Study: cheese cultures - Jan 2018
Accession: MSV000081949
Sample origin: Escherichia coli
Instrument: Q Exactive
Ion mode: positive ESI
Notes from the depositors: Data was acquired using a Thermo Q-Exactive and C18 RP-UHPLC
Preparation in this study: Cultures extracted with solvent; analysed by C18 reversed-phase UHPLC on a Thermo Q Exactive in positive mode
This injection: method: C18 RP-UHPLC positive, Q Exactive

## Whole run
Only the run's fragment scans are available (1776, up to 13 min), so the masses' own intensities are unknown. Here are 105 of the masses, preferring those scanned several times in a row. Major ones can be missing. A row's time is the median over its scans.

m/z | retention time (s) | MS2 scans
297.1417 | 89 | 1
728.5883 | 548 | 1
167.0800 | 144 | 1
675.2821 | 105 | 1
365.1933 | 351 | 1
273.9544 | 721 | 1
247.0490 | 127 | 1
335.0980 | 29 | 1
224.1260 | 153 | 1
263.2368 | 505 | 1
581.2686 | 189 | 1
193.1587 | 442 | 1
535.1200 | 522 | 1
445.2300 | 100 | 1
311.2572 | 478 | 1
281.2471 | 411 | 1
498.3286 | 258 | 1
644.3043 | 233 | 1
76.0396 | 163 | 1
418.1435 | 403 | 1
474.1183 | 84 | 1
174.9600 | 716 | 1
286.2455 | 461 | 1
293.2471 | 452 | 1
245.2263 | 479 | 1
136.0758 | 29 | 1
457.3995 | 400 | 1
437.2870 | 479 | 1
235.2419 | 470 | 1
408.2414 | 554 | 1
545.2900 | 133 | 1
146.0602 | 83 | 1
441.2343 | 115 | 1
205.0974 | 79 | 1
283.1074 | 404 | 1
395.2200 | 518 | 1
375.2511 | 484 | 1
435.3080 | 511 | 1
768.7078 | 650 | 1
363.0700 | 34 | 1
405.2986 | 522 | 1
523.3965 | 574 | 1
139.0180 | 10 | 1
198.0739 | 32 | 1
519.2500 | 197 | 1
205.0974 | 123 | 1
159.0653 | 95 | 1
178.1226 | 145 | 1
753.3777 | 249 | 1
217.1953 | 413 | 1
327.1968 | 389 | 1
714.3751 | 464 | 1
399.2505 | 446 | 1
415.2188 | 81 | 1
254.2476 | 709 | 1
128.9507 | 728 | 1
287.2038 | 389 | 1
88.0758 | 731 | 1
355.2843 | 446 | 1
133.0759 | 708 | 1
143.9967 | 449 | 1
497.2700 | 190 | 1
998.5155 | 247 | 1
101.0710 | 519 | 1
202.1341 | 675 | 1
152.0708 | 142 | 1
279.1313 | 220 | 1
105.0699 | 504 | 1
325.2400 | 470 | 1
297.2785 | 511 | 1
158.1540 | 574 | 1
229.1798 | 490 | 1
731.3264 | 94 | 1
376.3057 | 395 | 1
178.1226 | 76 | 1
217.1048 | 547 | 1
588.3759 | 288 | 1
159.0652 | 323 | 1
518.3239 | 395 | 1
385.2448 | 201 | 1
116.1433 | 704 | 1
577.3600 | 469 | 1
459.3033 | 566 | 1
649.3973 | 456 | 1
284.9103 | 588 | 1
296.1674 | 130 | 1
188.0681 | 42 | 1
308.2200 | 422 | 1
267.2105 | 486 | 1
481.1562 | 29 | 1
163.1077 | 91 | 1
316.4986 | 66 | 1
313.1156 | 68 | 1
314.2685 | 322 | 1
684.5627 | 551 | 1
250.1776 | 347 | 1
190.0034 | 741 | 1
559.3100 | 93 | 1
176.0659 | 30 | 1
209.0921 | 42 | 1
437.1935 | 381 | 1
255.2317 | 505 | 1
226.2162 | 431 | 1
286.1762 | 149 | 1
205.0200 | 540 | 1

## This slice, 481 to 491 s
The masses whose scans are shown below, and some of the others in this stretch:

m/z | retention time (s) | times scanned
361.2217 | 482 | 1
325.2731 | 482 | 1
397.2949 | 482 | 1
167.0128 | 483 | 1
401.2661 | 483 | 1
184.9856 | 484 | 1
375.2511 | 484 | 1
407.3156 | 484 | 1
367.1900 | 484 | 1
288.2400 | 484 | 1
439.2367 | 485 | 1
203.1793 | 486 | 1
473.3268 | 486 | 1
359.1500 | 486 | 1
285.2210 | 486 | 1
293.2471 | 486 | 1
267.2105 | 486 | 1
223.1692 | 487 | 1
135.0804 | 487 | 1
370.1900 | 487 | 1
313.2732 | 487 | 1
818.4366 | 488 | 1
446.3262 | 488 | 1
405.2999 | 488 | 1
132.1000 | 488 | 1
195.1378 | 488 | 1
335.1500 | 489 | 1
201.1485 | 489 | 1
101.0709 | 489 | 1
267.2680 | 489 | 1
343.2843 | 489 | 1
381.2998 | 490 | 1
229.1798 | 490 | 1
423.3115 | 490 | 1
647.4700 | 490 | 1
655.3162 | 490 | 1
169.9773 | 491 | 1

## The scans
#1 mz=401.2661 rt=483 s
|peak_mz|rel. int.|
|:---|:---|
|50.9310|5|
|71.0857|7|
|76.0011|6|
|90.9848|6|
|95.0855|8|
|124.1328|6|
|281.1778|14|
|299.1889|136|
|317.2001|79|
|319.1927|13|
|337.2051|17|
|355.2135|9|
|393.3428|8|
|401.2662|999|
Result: Ion formula C23H38NaO4+; adduct and structure open. Another ion of the same compound would help confirm this.

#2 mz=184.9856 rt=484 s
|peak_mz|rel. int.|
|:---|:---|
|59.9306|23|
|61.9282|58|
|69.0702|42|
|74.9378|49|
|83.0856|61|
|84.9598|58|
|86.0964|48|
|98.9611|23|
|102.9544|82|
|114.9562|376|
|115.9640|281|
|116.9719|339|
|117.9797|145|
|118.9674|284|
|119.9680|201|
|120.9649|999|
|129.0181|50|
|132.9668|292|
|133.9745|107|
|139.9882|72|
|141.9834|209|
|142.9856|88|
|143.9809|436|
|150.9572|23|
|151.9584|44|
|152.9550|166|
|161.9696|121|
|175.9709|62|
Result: Likely inorganic or metal-containing ion.

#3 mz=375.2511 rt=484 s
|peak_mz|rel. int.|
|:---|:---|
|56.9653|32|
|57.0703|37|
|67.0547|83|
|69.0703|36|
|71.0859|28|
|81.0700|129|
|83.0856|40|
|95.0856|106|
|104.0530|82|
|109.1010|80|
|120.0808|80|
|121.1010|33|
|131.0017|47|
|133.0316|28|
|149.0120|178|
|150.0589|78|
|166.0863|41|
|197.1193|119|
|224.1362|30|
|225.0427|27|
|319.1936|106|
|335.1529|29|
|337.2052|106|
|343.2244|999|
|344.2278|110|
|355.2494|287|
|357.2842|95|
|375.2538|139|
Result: Losses from the precursor: CH4O to 343.2244. Ion formula C23H35O4+; adduct and structure open. A better scan would help confirm this.

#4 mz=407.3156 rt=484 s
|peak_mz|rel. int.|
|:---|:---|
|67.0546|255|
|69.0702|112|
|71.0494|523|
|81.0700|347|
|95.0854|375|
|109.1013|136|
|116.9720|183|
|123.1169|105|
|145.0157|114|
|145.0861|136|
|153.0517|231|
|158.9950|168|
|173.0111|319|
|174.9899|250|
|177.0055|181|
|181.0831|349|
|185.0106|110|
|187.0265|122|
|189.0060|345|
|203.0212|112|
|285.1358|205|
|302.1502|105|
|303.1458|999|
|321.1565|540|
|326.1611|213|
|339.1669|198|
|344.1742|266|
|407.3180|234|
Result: Ion formula probably C25H43O4+. Another ion of the same compound would help confirm this. Much of the strong signal is not assigned to this ion.

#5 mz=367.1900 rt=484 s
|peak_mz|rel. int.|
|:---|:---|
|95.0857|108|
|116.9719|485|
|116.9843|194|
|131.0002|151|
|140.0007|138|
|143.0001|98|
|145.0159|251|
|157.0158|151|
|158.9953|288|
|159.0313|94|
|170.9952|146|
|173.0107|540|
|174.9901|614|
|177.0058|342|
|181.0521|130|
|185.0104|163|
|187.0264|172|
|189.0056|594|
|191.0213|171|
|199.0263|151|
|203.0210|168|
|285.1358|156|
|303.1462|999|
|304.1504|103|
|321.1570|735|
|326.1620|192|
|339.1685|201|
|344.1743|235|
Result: Fragments with one fitting formula: 95.0857 C7H11+. No confident formula. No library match.

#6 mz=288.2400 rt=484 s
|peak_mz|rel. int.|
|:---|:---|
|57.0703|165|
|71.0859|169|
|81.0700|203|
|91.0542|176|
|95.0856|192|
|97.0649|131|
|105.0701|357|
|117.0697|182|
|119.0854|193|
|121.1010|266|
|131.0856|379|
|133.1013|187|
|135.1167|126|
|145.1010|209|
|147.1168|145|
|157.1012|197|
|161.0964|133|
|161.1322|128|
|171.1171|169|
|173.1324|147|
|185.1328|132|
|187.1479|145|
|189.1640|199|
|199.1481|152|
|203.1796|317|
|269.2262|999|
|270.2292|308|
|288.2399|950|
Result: Fragments with one fitting formula: 121.1010 C9H13+, 95.0856 C7H11+, 81.0700 C6H9+, 71.0859 C5H11+, 57.0703 C4H9+. No confident formula. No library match.

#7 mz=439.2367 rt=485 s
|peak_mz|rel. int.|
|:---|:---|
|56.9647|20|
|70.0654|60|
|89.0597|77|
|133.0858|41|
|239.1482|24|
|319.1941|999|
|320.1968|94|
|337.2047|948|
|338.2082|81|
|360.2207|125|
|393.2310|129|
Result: Losses from the precursor: CH2O2 to 393.2310. Fragments with one fitting formula: 89.0597 C4H9O2+, 70.0654 C4H8N+. Candidate ion formulas, none certain: C21H35N4O4S+, score 0.14. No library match.

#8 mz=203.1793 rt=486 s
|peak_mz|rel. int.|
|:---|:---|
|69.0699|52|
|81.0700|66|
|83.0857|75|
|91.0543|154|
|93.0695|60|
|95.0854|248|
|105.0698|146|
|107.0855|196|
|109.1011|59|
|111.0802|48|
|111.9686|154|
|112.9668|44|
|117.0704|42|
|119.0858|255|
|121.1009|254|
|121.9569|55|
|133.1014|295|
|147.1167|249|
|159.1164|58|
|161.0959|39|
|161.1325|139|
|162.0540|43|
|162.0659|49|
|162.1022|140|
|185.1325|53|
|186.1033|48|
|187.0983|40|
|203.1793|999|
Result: Ion formula C15H23+; adduct and structure open.

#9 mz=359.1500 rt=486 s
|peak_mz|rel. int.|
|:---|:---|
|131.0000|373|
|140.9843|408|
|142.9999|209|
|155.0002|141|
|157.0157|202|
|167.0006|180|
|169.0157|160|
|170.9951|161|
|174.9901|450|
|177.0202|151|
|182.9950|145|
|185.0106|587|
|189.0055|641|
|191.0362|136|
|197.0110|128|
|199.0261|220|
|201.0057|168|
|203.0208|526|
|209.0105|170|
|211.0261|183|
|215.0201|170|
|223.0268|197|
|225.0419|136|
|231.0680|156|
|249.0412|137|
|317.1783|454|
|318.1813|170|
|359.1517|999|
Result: Likely metal adduct ion.

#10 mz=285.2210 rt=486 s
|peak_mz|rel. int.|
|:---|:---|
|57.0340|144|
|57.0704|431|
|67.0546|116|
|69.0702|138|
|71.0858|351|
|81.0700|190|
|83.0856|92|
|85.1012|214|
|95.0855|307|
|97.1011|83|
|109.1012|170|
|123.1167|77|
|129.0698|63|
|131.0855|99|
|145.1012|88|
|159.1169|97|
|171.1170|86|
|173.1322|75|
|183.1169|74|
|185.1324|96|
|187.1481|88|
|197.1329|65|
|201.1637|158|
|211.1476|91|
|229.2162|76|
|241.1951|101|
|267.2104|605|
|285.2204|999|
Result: Ion formula C20H29O+; adduct and structure open.

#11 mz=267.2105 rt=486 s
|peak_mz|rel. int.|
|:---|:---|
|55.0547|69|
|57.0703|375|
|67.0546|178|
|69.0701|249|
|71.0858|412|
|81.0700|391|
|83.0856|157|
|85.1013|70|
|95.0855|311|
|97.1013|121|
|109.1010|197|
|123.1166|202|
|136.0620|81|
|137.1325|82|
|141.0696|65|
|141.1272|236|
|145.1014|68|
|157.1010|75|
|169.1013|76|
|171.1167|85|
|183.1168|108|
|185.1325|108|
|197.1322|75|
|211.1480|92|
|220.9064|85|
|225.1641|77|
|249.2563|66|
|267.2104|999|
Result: Ion formula C20H27+; adduct and structure open.

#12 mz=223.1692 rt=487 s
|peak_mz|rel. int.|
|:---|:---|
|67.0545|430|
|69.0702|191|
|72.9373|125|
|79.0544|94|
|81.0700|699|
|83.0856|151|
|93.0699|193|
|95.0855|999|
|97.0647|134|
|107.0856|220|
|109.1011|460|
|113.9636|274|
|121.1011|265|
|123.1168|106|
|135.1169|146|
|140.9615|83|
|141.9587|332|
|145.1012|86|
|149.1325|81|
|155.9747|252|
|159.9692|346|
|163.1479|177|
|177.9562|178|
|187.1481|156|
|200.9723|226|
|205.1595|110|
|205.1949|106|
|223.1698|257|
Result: Ion formula C14H23O2+; adduct and structure open.

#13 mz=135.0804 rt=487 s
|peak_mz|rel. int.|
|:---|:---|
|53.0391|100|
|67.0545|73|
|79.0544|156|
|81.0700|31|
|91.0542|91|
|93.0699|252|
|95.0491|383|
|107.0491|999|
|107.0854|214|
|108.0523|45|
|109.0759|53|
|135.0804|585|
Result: Ion formula C9H11O+; adduct and structure open.

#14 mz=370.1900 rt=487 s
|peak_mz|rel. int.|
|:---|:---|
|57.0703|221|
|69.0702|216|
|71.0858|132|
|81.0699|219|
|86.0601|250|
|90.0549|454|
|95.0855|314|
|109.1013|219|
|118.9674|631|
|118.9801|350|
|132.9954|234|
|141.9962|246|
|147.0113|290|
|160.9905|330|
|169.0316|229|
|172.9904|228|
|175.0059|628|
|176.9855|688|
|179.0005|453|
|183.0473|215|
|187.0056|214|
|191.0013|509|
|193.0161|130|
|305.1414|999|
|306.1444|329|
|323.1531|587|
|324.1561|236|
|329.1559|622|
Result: Fragments with one fitting formula: 95.0855 C7H11+, 90.0549 C3H8NO2+, 86.0601 C4H8NO+, 81.0699 C6H9+, 57.0703 C4H9+. Candidate ion formulas, none certain: C15H32NO7S+, score 0.43. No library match.

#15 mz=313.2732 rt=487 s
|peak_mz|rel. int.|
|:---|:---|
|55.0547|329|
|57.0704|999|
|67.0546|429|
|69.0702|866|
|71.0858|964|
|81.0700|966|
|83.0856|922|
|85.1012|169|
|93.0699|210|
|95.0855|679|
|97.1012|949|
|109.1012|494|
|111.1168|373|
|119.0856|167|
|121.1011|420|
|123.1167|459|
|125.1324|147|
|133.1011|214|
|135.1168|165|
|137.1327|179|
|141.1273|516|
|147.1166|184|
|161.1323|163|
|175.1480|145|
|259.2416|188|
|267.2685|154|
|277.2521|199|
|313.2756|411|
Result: Ion formula C19H37O3+; adduct and structure open.

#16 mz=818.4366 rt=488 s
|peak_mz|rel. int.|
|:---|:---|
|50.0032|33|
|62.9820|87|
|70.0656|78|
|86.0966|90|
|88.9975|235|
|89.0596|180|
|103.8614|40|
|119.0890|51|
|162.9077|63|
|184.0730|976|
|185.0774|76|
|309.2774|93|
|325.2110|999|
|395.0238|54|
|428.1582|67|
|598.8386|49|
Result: Fragments with one fitting formula: 89.0596 C4H9O2+, 86.0966 C5H12N+, 70.0656 C4H8N+. Possible markers: 89.0596 (polyethylene glycol unit). No confident formula. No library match.

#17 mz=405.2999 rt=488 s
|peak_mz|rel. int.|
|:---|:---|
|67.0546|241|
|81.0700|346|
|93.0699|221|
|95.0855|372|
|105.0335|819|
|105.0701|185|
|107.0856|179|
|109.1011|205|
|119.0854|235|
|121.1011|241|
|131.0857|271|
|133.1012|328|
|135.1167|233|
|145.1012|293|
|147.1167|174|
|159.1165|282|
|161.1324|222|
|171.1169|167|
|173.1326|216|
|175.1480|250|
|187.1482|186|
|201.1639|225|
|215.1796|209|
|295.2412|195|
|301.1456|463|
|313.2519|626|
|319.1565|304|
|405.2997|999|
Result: C25H41O4+; most likely C25H40O4 as [M+H]+. No structure assigned.

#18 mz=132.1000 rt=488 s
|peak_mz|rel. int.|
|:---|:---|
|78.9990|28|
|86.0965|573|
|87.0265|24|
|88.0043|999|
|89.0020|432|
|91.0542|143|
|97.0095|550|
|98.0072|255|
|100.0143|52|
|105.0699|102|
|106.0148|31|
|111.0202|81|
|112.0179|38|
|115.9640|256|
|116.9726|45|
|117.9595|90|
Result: Fragments with one fitting formula: 86.0965 C5H12N+. Possible markers: 86.0965 (leucine or isoleucine immonium). No confident formula. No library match.

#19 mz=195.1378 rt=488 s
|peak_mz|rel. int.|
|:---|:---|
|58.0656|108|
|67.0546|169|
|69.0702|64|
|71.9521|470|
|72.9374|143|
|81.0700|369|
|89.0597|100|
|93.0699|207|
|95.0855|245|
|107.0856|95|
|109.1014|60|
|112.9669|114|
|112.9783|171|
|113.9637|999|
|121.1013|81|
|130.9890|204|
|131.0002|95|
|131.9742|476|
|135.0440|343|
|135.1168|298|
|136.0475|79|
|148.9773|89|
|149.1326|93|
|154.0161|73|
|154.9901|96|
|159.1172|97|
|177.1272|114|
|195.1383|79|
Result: Losses from the precursor: H2O to 177.1272, C2H4O2 to 135.1168. Ion formula probably C12H19O2+. Much of the strong signal is not assigned to this ion.

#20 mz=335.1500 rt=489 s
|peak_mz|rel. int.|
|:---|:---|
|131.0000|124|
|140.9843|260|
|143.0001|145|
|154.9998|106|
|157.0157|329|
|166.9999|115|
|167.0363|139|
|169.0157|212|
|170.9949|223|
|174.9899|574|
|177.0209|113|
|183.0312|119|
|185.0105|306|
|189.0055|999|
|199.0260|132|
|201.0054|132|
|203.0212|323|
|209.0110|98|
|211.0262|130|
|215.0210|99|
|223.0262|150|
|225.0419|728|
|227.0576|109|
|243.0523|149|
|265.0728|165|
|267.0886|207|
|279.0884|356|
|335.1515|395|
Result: Likely nickel adduct ion: NiC16H27N3O+.

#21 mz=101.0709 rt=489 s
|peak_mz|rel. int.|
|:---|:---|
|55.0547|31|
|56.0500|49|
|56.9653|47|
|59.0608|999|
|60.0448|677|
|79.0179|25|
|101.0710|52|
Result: Losses from the precursor: C2H2O to 59.0608. Ion formula probably C4H9N2O+.

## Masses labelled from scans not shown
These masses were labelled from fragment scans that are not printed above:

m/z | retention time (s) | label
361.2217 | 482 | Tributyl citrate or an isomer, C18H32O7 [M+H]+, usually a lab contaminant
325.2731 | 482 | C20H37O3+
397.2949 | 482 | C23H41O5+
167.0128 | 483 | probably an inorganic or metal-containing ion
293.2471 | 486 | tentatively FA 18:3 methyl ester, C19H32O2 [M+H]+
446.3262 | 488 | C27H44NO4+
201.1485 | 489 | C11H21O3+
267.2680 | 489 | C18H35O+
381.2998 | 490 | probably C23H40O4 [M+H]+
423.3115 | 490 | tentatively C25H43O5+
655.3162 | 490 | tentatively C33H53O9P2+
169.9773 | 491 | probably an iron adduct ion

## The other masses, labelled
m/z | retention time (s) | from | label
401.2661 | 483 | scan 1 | probably C23H38NaO4+
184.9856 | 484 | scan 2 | probably an inorganic or metal-containing ion
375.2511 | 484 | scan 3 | probably C23H35O4+
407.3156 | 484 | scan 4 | tentatively C25H43O4+ (the spectrum may be mixed)
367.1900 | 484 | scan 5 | unassigned
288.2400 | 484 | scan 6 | unassigned
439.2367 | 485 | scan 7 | unassigned
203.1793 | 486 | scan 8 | C15H23+
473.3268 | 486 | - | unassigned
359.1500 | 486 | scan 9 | probably a metal adduct ion
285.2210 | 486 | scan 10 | C20H29O+
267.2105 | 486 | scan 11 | C20H27+
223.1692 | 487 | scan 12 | C14H23O2+
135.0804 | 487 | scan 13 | C9H11O+
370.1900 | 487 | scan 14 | unassigned
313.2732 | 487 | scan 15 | C19H37O3+
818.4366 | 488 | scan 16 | unassigned
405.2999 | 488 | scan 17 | probably C25H40O4 [M+H]+
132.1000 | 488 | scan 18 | unassigned
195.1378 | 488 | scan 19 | tentatively C12H19O2+ (the spectrum may be mixed)
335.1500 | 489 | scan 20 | probably a nickel adduct ion
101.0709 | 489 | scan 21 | tentatively C4H9N2O+
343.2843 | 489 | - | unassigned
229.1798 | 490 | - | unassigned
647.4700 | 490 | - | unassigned